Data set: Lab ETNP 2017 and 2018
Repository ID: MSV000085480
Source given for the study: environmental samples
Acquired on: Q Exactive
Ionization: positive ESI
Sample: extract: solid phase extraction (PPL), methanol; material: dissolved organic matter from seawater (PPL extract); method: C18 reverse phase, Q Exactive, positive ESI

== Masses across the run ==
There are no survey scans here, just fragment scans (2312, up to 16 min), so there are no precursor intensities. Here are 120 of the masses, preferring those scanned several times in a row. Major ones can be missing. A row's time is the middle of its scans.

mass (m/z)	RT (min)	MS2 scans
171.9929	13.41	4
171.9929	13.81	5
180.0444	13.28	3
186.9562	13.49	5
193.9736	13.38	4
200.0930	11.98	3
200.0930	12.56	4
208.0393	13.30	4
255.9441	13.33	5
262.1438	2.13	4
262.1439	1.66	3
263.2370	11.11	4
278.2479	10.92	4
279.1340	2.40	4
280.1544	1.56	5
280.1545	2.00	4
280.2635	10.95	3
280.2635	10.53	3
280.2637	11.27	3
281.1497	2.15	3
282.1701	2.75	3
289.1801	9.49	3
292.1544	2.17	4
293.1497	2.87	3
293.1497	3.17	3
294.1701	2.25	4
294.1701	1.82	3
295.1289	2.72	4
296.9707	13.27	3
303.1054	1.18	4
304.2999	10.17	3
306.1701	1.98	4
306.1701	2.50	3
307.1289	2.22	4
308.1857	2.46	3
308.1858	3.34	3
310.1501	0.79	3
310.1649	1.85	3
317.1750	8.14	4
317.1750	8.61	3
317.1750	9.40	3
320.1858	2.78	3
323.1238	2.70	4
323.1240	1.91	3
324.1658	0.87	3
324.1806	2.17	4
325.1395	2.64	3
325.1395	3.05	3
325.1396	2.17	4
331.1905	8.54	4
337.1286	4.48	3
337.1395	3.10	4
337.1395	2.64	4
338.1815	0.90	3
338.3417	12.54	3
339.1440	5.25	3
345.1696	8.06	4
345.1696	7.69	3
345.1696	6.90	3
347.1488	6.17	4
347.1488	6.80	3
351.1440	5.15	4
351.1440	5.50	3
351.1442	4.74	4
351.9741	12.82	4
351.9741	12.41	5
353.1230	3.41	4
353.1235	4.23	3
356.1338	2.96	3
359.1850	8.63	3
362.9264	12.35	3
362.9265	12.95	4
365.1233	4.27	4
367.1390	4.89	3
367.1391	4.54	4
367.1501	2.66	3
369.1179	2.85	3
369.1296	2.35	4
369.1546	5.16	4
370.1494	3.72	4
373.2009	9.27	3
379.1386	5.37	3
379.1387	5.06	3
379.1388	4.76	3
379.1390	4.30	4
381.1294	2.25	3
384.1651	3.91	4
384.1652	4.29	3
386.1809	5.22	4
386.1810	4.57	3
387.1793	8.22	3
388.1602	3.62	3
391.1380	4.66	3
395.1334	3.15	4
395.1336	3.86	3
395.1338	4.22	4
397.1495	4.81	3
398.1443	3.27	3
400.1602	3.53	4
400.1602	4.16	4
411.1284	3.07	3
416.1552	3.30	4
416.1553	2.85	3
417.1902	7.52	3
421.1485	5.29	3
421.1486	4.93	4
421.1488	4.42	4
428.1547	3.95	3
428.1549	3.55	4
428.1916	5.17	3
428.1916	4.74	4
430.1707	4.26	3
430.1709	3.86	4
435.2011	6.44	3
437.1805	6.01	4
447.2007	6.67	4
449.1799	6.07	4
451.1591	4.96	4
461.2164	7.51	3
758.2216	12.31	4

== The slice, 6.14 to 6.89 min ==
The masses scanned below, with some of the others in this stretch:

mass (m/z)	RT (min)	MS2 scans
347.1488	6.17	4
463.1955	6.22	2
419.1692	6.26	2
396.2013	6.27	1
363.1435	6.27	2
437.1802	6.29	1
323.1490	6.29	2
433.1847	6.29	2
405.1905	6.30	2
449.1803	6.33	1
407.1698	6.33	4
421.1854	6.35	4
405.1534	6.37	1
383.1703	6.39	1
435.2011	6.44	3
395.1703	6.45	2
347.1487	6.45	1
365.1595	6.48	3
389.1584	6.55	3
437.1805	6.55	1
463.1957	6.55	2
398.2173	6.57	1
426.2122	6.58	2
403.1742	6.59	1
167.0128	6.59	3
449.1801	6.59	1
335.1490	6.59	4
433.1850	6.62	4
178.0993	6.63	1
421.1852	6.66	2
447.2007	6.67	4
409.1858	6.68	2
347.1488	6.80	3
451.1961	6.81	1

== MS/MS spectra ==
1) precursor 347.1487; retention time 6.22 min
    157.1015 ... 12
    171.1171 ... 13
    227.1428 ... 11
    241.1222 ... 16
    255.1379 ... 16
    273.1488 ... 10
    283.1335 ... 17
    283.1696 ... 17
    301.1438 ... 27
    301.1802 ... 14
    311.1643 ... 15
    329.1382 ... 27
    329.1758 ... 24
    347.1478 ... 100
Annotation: Ion C19H23O6+, likely [M+H]+ of C19H22O6; structure open. Confidence 0.78.
Structure candidates for C19H22O6 [M+H]+, most likely first: Gibberellic acid, C=C1CC23CC1(O)CCC2C12C=CC(O)C(C)(C(=O)O1)C2C3C(=O)O: 17% | Ponalactone A, CC(C)C1OC(=O)C=C2C1=CC1OC(=O)C3(C)C(O)C4OC4C2(C)C13: 6% | none of these: 77%
Peak formulas, by exact mass: 157.1015 = C12H13+ loss of C7H10O6 | 171.1171 = C13H15+ loss of C6H8O6 | 227.1428 = C16H19O+ loss of C3H4O5 | 241.1222 = C16H17O2+ loss of C3H6O4 | 255.1379 = C17H19O2+ loss of C2H4O4 | 273.1488 = C17H21O3+ loss of C2H2O3 | 283.1335 = C18H19O3+ loss of CH2O2 + H2O | 301.1438 = C18H21O4+ loss of CH2O2 | 329.1382 = C19H21O5+ loss of H2O | 347.1478 = C19H23O6+ (precursor)

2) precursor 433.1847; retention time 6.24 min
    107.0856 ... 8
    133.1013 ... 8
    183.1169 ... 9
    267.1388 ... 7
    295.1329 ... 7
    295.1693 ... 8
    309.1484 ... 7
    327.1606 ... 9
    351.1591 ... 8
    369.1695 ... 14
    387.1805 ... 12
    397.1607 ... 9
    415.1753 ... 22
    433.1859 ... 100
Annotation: Ion C23H29O8+, likely [M+H]+ of C23H28O8; structure open. This scan alone may not settle the call. Confidence 0.75.
Peak formulas, by exact mass: 107.0856 = C8H11+ | 133.1013 = C10H13+ | 183.1169 = C14H15+ | 267.1388 = C18H19O2+ loss of C5H10O6 | 295.1329 = C19H19O3+ loss of C4H10O5 | 295.1693 = C20H23O2+ loss of C3H6O6 | 309.1484 = C20H21O3+ loss of C3H8O5 | 351.1591 = C22H23O4+ | 369.1695 = C22H25O5+ loss of CH2O2 + H2O | 387.1805 = C22H27O6+ loss of CH2O2 | 415.1753 = C23H27O7+ loss of H2O | 433.1859 = C23H29O8+ (precursor)

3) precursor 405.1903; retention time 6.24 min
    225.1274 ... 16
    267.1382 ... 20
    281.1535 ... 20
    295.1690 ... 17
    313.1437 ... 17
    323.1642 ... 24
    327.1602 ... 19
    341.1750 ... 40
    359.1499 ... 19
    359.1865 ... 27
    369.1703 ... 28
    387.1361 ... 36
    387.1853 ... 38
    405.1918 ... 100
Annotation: Ion C22H29O7+, likely [M+H]+ of C22H28O7; structure open. Confidence 0.82.
Peak formulas, by exact mass: 225.1274 = C16H17O+ loss of C6H12O6 | 267.1382 = C18H19O2+ loss of C4H10O5 | 281.1535 = C19H21O2+ loss of C3H8O5 | 295.1690 = C20H23O2+ loss of C2H6O5 | 313.1437 = C19H21O4+ loss of C3H8O3 | 323.1642 = C21H23O3+ | 327.1602 = C20H23O4+ loss of C2H6O3 | 341.1750 = C21H25O4+ loss of CH2O2 + H2O | 359.1499 = C20H23O6+ loss of C2H6O | 359.1865 = C21H27O5+ loss of CH2O2 | 369.1703 = C22H25O5+ loss of 2 H2O | 405.1918 = C22H29O7+ (precursor)

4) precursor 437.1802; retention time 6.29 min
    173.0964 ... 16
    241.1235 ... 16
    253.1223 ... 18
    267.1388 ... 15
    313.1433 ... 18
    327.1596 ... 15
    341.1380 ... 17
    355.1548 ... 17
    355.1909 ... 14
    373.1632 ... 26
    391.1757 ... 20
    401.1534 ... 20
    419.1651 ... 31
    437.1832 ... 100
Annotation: Ion C22H29O9+, likely [M+H]+ of C22H28O9; structure open. Confidence 0.89. Class: Prenol lipids.
Peak formulas, by exact mass: 173.0964 = C12H13O+ | 241.1235 = C16H17O2+ loss of C6H12O7 | 253.1223 = C17H17O2+ loss of C5H12O7 | 267.1388 = C18H19O2+ loss of C4H10O7 | 313.1433 = C19H21O4+ loss of C3H8O5 | 327.1596 = C20H23O4+ loss of C2H6O5 | 341.1380 = C20H21O5+ | 355.1548 = C21H23O5+ | 391.1757 = C21H27O7+ loss of CH2O2 | 437.1832 = C22H29O9+ (precursor)

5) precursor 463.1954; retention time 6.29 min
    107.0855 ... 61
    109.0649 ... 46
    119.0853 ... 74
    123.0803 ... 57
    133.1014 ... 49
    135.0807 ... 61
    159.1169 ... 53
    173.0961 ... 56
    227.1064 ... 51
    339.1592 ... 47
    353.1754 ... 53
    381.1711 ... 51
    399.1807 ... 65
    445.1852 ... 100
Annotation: Ion C24H31O9+, likely [M+H]+ of C24H30O9; structure open. This scan alone may not settle the call. Confidence 0.75.
Peak formulas, by exact mass: 107.0855 = C8H11+ | 109.0649 = C7H9O+ | 119.0853 = C9H11+ | 123.0803 = C8H11O+ | 133.1014 = C10H13+ | 135.0807 = C9H11O+ | 159.1169 = C12H15+ | 173.0961 = C12H13O+ | 227.1064 = C15H15O2+ | 339.1592 = C21H23O4+ loss of C3H8O5 | 353.1754 = C22H25O4+ loss of C2H6O5 | 381.1711 = C23H25O5+ | 399.1807 = C23H27O6+ loss of CH2O2 + H2O | 445.1852 = C24H29O8+ loss of H2O

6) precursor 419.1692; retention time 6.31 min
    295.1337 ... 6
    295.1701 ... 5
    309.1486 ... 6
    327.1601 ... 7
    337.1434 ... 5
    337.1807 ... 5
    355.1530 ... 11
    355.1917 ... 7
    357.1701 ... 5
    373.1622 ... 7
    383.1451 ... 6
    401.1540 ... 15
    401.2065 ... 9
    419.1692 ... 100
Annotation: Best ion formula, uncertain: C22H27O8+. This scan alone may not settle the call. Confidence 0.83.
Peak formulas, by exact mass: 295.1337 = C19H19O3+ loss of C3H8O5 | 295.1701 = C20H23O2+ loss of C2H4O6 | 309.1486 = C20H21O3+ loss of C2H6O5 | 327.1601 = C20H23O4+ loss of C2H4O4 | 337.1434 = C21H21O4+ | 357.1701 = C21H25O5+ loss of CH2O3 | 419.1692 = C22H27O8+ (precursor)

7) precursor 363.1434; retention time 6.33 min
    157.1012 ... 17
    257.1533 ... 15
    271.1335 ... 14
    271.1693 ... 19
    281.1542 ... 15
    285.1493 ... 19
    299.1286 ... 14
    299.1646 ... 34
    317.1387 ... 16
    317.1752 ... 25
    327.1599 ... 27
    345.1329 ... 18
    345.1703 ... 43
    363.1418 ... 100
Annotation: Precursor loses H2O to 345.1329, CH2O2 to 317.1387, CH2O2 + H2O to 299.1286. Low-mass fragments fit 157.1012 C12H13+. Formula: undetermined. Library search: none.

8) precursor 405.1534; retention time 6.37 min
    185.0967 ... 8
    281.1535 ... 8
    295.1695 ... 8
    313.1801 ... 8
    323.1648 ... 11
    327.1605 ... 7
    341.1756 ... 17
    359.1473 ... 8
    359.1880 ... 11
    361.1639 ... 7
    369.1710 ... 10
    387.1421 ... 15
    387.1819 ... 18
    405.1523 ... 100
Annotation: Best ion formula, uncertain: C21H25O8+. This scan alone may not settle the call. Confidence 0.81.
Peak formulas, by exact mass: 185.0967 = C13H13O+ | 281.1535 = C19H21O2+ loss of C2H4O6 | 327.1605 = C20H23O4+ loss of CH2O4 | 361.1639 = C20H25O6+ loss of CO2 | 405.1523 = C21H25O8+ (precursor)

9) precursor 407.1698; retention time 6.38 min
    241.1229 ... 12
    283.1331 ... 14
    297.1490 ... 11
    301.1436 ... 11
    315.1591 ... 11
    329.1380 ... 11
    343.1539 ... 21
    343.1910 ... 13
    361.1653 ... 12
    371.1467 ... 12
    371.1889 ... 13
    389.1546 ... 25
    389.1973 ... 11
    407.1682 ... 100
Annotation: Ion C21H27O8+, likely [M+H]+ of C21H26O8; structure open. Confidence 0.81.
Peak formulas, by exact mass: 241.1229 = C16H17O2+ loss of C5H10O6 | 283.1331 = C18H19O3+ loss of C3H8O5 | 297.1490 = C19H21O3+ loss of C2H6O5 | 301.1436 = C18H21O4+ loss of C3H6O4 | 315.1591 = C19H23O4+ loss of C2H4O4 | 329.1380 = C19H21O5+ loss of C2H6O3 | 343.1539 = C20H23O5+ loss of CH2O2 + H2O | 361.1653 = C20H25O6+ loss of CH2O2 | 407.1682 = C21H27O8+ (precursor)

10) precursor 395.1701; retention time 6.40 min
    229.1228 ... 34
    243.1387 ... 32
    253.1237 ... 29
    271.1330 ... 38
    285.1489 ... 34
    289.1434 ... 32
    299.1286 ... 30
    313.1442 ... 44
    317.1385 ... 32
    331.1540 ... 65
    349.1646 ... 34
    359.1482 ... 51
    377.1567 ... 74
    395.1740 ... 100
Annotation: Precursor loses 2 H2O to 359.1482, CH2O2 to 349.1646, CH2O2 + H2O to 331.1540. Formula: undetermined. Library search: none.

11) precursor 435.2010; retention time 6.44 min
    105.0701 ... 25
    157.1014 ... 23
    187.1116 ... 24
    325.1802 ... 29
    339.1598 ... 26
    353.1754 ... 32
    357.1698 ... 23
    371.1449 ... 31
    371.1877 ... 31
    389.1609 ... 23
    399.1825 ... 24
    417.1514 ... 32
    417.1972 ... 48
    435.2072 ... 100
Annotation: Best ion formula, uncertain: C23H31O8+. Confidence 0.56.
Peak formulas, by exact mass: 105.0701 = C8H9+ | 157.1014 = C12H13+ | 187.1116 = C13H15O+ | 325.1802 = C21H25O3+ loss of C2H6O5 | 339.1598 = C21H23O4+ | 353.1754 = C22H25O4+ | 357.1698 = C21H25O5+ loss of C2H6O3 | 389.1609 = C21H25O7+ loss of C2H6O

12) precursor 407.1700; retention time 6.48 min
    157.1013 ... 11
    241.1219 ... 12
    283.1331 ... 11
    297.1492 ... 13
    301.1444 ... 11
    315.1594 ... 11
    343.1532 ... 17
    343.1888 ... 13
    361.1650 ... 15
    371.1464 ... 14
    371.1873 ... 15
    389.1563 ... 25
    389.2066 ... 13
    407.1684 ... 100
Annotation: Ion C21H27O8+, likely [M+H]+ of C21H26O8; structure open. This scan alone may not settle the call. Confidence 0.83.
Peak formulas, by exact mass: 157.1013 = C12H13+ | 241.1219 = C16H17O2+ loss of C5H10O6 | 283.1331 = C18H19O3+ loss of C3H8O5 | 297.1492 = C19H21O3+ loss of C2H6O5 | 301.1444 = C18H21O4+ loss of C3H6O4 | 315.1594 = C19H23O4+ loss of C2H4O4 | 343.1532 = C20H23O5+ loss of CH2O2 + H2O | 361.1650 = C20H25O6+ loss of CH2O2 | 407.1684 = C21H27O8+ (precursor)

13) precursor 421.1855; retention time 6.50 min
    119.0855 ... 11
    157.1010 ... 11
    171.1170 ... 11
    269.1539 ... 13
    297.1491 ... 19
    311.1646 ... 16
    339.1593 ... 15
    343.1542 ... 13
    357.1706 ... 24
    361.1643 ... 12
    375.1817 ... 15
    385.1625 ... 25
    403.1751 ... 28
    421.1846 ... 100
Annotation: Ion C22H29O8+, likely [M+H]+ of C22H28O8; structure open. Confidence 0.86.
Structure candidates for C22H28O8 [M+H]+, most likely first: CC1CC12C(=O)C1=C(C(=O)C2O)C2(C)CCCC(C)(CC(=O)O)C2C(O)C1OC=O: 10% | none of these: 90%
Peak formulas, by exact mass: 119.0855 = C9H11+ | 157.1010 = C12H13+ | 171.1170 = C13H15+ | 269.1539 = C18H21O2+ loss of C4H8O6 | 297.1491 = C19H21O3+ loss of C3H8O5 | 311.1646 = C20H23O3+ loss of C2H6O5 | 339.1593 = C21H23O4+ | 343.1542 = C20H23O5+ loss of C2H6O3 | 357.1706 = C21H25O5+ loss of CH2O2 + H2O | 361.1643 = C20H25O6+ loss of C2H4O2 | 375.1817 = C21H27O6+ loss of CH2O2 | 403.1751 = C22H27O7+ loss of H2O | 421.1846 = C22H29O8+ (precursor)

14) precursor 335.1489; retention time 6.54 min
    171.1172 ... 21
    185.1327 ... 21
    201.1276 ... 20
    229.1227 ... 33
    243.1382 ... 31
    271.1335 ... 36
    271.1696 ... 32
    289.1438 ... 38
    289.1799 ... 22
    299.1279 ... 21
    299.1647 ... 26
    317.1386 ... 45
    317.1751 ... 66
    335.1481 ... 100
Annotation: Ion C18H23O6+, likely [M+H]+ of C18H22O6; structure open. Confidence 0.74.
Peak formulas, by exact mass: 171.1172 = C13H15+ loss of C5H8O6 | 185.1327 = C14H17+ loss of C4H6O6 | 201.1276 = C14H17O+ loss of C4H6O5 | 229.1227 = C15H17O2+ loss of C3H6O4 | 243.1382 = C16H19O2+ loss of C2H4O4 | 271.1335 = C17H19O3+ loss of CH2O2 + H2O | 289.1438 = C17H21O4+ loss of CH2O2 | 299.1279 = C18H19O4+ loss of 2 H2O | 317.1386 = C18H21O5+ loss of H2O | 335.1481 = C18H23O6+ (precursor)

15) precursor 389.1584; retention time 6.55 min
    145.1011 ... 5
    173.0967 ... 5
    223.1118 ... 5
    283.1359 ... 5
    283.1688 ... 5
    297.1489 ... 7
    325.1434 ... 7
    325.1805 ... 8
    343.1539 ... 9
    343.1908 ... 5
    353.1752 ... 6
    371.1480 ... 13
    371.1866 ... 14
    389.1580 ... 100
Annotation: Best ion formula, uncertain: C21H25O7+. This scan alone may not settle the call. Confidence 0.75.
Peak formulas, by exact mass: 145.1011 = C11H13+ | 173.0967 = C12H13O+ | 223.1118 = C16H15O+ loss of C5H10O6 | 283.1688 = C19H23O2+ loss of C2H2O5 | 297.1489 = C19H21O3+ loss of C2H4O4 | 325.1434 = C20H21O4+ loss of CH2O2 + H2O | 343.1539 = C20H23O5+ loss of CH2O2 | 371.1480 = C21H23O6+ loss of H2O | 389.1580 = C21H25O7+ (precursor)

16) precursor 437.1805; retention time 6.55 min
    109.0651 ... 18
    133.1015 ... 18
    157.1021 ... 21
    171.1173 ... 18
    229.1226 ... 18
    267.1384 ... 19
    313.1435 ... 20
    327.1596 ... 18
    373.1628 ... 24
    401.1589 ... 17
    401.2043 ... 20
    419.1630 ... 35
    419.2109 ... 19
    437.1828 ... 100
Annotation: Best ion formula, uncertain: C22H29O9+. Confidence 0.80.
Structure candidates for C22H28O9 [M+H]+, most likely first: holocanthone, CC(=O)OC1C(=O)OC2CC3C(C)=CC(=O)C(O)C3(C)C3C4(O)OCC23C1C(C)C4O: 20% | none of these: 80%
Peak formulas, by exact mass: 109.0651 = C7H9O+ | 133.1015 = C10H13+ | 157.1021 = C12H13+ | 171.1173 = C13H15+ | 229.1226 = C15H17O2+ | 267.1384 = C18H19O2+ loss of C4H10O7 | 313.1435 = C19H21O4+ loss of C3H8O5 | 327.1596 = C20H23O4+ loss of C2H6O5 | 401.1589 = C22H25O7+ loss of 2 H2O | 437.1828 = C22H29O9+ (precursor)

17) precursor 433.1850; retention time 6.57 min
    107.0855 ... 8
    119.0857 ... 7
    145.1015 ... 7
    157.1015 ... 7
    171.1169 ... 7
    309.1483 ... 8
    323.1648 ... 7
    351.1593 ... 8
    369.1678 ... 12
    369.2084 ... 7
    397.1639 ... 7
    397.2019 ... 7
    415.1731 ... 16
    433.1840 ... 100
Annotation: Ion C23H29O8+, likely [M+H]+ of C23H28O8; structure open. Confidence 0.72.
Peak formulas, by exact mass: 107.0855 = C8H11+ | 119.0857 = C9H11+ | 145.1015 = C11H13+ | 157.1015 = C12H13+ | 171.1169 = C13H15+ | 309.1483 = C20H21O3+ loss of C3H8O5 | 323.1648 = C21H23O3+ loss of C2H6O5 | 351.1593 = C22H23O4+ | 397.1639 = C23H25O6+ loss of 2 H2O | 433.1840 = C23H29O8+ (precursor)

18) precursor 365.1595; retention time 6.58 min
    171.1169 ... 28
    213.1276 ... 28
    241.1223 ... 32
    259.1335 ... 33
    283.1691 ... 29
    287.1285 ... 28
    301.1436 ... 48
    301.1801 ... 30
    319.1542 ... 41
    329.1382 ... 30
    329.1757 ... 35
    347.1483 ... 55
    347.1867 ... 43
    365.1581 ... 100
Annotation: Ion C19H25O7+, likely [M+H]+ of C19H24O7; structure open. Confidence 0.89.
Peak formulas, by exact mass: 171.1169 = C13H15+ loss of C6H10O7 | 213.1276 = C15H17O+ loss of C4H8O6 | 241.1223 = C16H17O2+ loss of C3H8O5 | 259.1335 = C16H19O3+ loss of C3H6O4 | 287.1285 = C17H19O4+ loss of C2H6O3 | 301.1436 = C18H21O4+ loss of CH2O2 + H2O | 319.1542 = C18H23O5+ loss of CH2O2 | 329.1382 = C19H21O5+ loss of 2 H2O | 347.1483 = C19H23O6+ loss of H2O | 365.1581 = C19H25O7+ (precursor)

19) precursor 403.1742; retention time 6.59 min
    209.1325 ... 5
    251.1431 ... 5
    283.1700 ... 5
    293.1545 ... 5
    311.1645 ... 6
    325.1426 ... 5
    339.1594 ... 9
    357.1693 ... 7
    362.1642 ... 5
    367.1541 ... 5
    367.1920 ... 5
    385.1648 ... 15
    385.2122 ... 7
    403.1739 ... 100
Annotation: The ion is C22H27O7+. This scan alone may not settle the call. Confidence 0.94.
Peak formulas, by exact mass: 209.1325 = C16H17+ loss of C6H10O7 | 251.1431 = C18H19O+ loss of C4H8O6 | 283.1700 = C19H23O2+ loss of C3H4O5 | 293.1545 = C20H21O2+ loss of C2H6O5 | 311.1645 = C20H23O3+ loss of C2H4O4 | 325.1426 = C20H21O4+ loss of C2H6O3 | 339.1594 = C21H23O4+ loss of CH2O2 + H2O | 357.1693 = C21H25O5+ loss of CH2O2 | 367.1541 = C22H23O5+ loss of 2 H2O | 385.1648 = C22H25O6+ loss of H2O | 403.1739 = C22H27O7+ (precursor)

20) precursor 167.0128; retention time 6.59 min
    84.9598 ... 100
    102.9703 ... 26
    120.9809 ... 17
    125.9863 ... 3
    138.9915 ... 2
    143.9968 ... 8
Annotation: Reads as inorganic or metal-containing ion. Confidence 0.80.

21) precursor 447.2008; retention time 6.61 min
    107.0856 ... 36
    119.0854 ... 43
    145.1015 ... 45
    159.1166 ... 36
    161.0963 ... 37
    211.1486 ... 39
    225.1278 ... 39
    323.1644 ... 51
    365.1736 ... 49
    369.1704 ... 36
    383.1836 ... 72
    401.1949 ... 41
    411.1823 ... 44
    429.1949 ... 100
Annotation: Ion C24H31O8+, likely [M+H]+ of C24H30O8; structure open. Confidence 0.81.
Peak formulas, by exact mass: 107.0856 = C8H11+ | 119.0854 = C9H11+ | 145.1015 = C11H13+ | 159.1166 = C12H15+ | 161.0963 = C11H13O+ | 211.1486 = C16H19+ | 225.1278 = C16H17O+ | 323.1644 = C21H23O3+ loss of C3H8O5 | 369.1704 = C22H25O5+ loss of C2H6O3 | 401.1949 = C23H29O6+ loss of CH2O2

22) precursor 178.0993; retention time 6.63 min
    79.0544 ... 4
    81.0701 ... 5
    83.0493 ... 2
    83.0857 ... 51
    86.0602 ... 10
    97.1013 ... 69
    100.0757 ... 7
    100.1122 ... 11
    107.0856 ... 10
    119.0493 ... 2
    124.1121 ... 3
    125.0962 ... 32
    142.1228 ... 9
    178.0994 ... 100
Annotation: [M+H]+ of C8H16ClNO; best candidate, uncertain: 8-chlorooctanamide, NC(=O)CCCCCCCCl. Confidence 0.64. Class: Fatty Acyls.
Structure candidates for C8H16ClNO [M+H]+, most likely first: 8-chlorooctanamide, NC(=O)CCCCCCCCl: 64% | none of these: 36%
Peak formulas, by exact mass: 79.0544 = C6H7+ | 81.0701 = C6H9+ | 83.0857 = C6H11+ loss of C2H6ClNO | 86.0602 = C4H8NO+ loss of C4H9Cl | 97.1013 = C7H13+ loss of CH4ClNO | 100.0757 = C5H10NO+ loss of C3H7Cl | 100.1122 = C6H14N+ loss of C2H3ClO | 124.1121 = C8H14N+ | 142.1228 = C8H16NO+ loss of HCl | 178.0994 = C8H17ClNO+ (precursor)

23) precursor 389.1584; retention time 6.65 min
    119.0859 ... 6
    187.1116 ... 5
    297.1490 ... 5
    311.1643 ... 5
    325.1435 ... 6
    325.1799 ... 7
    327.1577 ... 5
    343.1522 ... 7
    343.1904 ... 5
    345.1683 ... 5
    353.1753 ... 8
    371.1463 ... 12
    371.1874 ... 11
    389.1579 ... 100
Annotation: Best ion formula, uncertain: C21H25O7+. This scan alone may not settle the call. Confidence 0.81.
Peak formulas, by exact mass: 119.0859 = C9H11+ | 187.1116 = C13H15O+ | 297.1490 = C19H21O3+ loss of C2H4O4 | 311.1643 = C20H23O3+ loss of CH2O4 | 325.1435 = C20H21O4+ loss of CH2O2 + H2O | 389.1579 = C21H25O7+ (precursor)

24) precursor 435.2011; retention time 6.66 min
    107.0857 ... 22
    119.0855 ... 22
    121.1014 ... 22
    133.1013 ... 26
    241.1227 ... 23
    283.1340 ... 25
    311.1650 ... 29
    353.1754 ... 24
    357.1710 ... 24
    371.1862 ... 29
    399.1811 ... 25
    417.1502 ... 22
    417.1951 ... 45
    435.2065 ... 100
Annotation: Best ion formula, uncertain: C23H31O8+. Confidence 0.89.
Peak formulas, by exact mass: 107.0857 = C8H11+ | 119.0855 = C9H11+ | 121.1014 = C9H13+ | 133.1013 = C10H13+ | 241.1227 = C16H17O2+ loss of C7H14O6 | 283.1340 = C18H19O3+ loss of C5H12O5 | 311.1650 = C20H23O3+ loss of C3H8O5 | 353.1754 = C22H25O4+ | 357.1710 = C21H25O5+ loss of C2H6O3 | 371.1862 = C22H27O5+ loss of CH2O2 + H2O | 399.1811 = C23H27O6+ loss of 2 H2O | 435.2065 = C23H31O8+ (precursor)

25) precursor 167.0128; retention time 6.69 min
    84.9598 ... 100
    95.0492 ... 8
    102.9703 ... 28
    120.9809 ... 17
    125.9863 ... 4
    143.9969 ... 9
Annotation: Reads as inorganic or metal-containing ion. Confidence 0.80.

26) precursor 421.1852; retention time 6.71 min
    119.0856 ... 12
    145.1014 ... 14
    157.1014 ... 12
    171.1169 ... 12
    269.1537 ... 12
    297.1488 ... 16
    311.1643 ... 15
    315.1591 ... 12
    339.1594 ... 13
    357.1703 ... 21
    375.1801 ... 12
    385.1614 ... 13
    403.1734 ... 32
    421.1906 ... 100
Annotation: Precursor loses CH2O2 to 375.1801, CH2O2 + H2O to 357.1703. Low-mass fragments fit 171.1169 C13H15+, 157.1014 C12H13+, 145.1014 C11H13+, 119.0856 C9H11+. Formula: undetermined. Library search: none.

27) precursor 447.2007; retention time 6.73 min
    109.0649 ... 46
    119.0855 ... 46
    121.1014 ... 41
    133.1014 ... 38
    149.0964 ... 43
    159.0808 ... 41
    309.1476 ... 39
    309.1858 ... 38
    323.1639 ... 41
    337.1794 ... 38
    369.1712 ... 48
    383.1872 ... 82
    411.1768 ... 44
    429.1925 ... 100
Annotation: Best ion formula, uncertain: C24H31O8+. Confidence 0.86.
Peak formulas, by exact mass: 109.0649 = C7H9O+ | 119.0855 = C9H11+ | 121.1014 = C9H13+ | 133.1014 = C10H13+ | 149.0964 = C10H13O+ | 159.0808 = C11H11O+ | 309.1858 = C21H25O2+ loss of C3H6O6 | 323.1639 = C21H23O3+ loss of C3H8O5 | 337.1794 = C22H25O3+ loss of C2H6O5 | 369.1712 = C22H25O5+ loss of C2H6O3 | 429.1925 = C24H29O7+ loss of H2O

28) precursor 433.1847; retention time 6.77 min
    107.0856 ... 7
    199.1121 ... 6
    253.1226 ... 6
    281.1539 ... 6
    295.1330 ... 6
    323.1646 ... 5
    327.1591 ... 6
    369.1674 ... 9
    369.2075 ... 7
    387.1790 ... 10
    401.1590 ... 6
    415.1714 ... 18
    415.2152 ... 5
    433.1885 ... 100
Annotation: Best ion formula, uncertain: C23H29O8+. This scan alone may not settle the call. Confidence 0.87.
Peak formulas, by exact mass: 107.0856 = C8H11+ | 199.1121 = C14H15O+ | 253.1226 = C17H17O2+ loss of C6H12O6 | 281.1539 = C19H21O2+ loss of C4H8O6 | 295.1330 = C19H19O3+ loss of C4H10O5 | 323.1646 = C21H23O3+ loss of C2H6O5 | 327.1591 = C20H23O4+ loss of C3H6O4 | 401.1590 = C22H25O7+ loss of CH4O | 433.1885 = C23H29O8+ (precursor)

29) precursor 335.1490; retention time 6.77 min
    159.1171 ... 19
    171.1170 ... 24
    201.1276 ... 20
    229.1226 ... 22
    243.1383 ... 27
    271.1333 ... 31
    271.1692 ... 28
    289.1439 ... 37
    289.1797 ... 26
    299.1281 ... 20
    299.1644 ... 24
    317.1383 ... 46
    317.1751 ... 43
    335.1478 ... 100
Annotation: Ion C18H23O6+, likely [M+H]+ of C18H22O6; structure open. Confidence 0.74.
Peak formulas, by exact mass: 159.1171 = C12H15+ loss of C6H8O6 | 171.1170 = C13H15+ loss of C5H8O6 | 201.1276 = C14H17O+ loss of C4H6O5 | 229.1226 = C15H17O2+ loss of C3H6O4 | 243.1383 = C16H19O2+ loss of C2H4O4 | 271.1333 = C17H19O3+ loss of CH2O2 + H2O | 289.1439 = C17H21O4+ loss of CH2O2 | 299.1281 = C18H19O4+ loss of 2 H2O | 317.1383 = C18H21O5+ loss of H2O | 335.1478 = C18H23O6+ (precursor)

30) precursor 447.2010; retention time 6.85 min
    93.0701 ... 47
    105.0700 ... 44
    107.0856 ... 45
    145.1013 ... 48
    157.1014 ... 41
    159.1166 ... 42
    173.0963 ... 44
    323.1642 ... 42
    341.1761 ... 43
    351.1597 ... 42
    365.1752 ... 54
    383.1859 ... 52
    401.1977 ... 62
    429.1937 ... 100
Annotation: Ion C24H31O8+, likely [M+H]+ of C24H30O8; structure open. Confidence 0.84.
Peak formulas, by exact mass: 93.0701 = C7H9+ | 105.0700 = C8H9+ | 107.0856 = C8H11+ | 145.1013 = C11H13+ | 157.1014 = C12H13+ | 159.1166 = C12H15+ | 173.0963 = C12H13O+ | 323.1642 = C21H23O3+ loss of C3H8O5 | 341.1761 = C21H25O4+ loss of C3H6O4 | 351.1597 = C22H23O4+ | 365.1752 = C23H25O4+ | 383.1859 = C23H27O5+ loss of CH2O2 + H2O

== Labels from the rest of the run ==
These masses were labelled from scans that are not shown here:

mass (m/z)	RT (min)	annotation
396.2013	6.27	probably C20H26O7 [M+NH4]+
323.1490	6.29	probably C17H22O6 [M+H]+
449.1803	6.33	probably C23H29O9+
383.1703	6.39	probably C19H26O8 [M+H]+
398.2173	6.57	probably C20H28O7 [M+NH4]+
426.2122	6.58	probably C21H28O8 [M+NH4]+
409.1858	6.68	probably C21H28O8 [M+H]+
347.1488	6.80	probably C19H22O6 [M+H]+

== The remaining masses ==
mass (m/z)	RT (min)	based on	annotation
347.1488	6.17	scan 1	probably C19H22O6 [M+H]+
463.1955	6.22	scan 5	probably C24H30O9 [M+H]+
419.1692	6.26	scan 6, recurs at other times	tentatively C22H27O8+ (perhaps background, or a peak's tail)
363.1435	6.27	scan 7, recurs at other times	unknown (perhaps background, or a peak's tail)
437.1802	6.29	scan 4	probably C22H28O9 [M+H]+
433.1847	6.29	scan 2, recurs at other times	probably C23H28O8 [M+H]+ (perhaps background, or a peak's tail)
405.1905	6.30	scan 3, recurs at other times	probably C22H28O7 [M+H]+ (perhaps background, or a peak's tail)
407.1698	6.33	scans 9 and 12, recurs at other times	probably C21H26O8 [M+H]+ (perhaps background, or a peak's tail)
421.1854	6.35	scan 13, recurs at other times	probably C22H28O8 [M+H]+ (perhaps background, or a peak's tail)
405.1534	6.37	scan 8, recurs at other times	tentatively C21H25O8+ (perhaps background, or a peak's tail)
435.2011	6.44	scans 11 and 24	tentatively C23H31O8+
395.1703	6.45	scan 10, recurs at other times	unknown (perhaps background, or a peak's tail)
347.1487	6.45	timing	probably [M+H-2H2O]+ of the molecule that gives 383.1703 (C19H26O8)
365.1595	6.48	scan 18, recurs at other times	probably C19H24O7 [M+H]+ (perhaps background, or a peak's tail)
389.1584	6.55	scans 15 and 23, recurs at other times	tentatively C21H25O7+ (perhaps background, or a peak's tail)
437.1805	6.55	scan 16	tentatively C22H29O9+
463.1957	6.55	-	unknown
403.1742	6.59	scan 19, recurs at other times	probably C22H27O7+ (perhaps background, or a peak's tail)
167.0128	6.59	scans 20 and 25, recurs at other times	probably an inorganic or metal-containing ion (perhaps background, or a peak's tail)
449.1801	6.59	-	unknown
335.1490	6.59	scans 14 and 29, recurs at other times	probably C18H22O6 [M+H]+ (perhaps background, or a peak's tail)
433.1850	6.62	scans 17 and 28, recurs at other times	probably C23H28O8 [M+H]+ (perhaps background, or a peak's tail)
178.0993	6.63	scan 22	tentatively 8-chlorooctanamide, C8H16ClNO [M+H]+
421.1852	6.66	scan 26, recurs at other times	unknown (perhaps background, or a peak's tail)
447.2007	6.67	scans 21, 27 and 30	probably C24H30O8 [M+H]+
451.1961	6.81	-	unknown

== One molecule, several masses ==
- At 6.39 min, 2 masses probably come from one molecule, C19H26O8: 383.1703 [M+H]+ and 347.1487 [M+H-2H2O]+.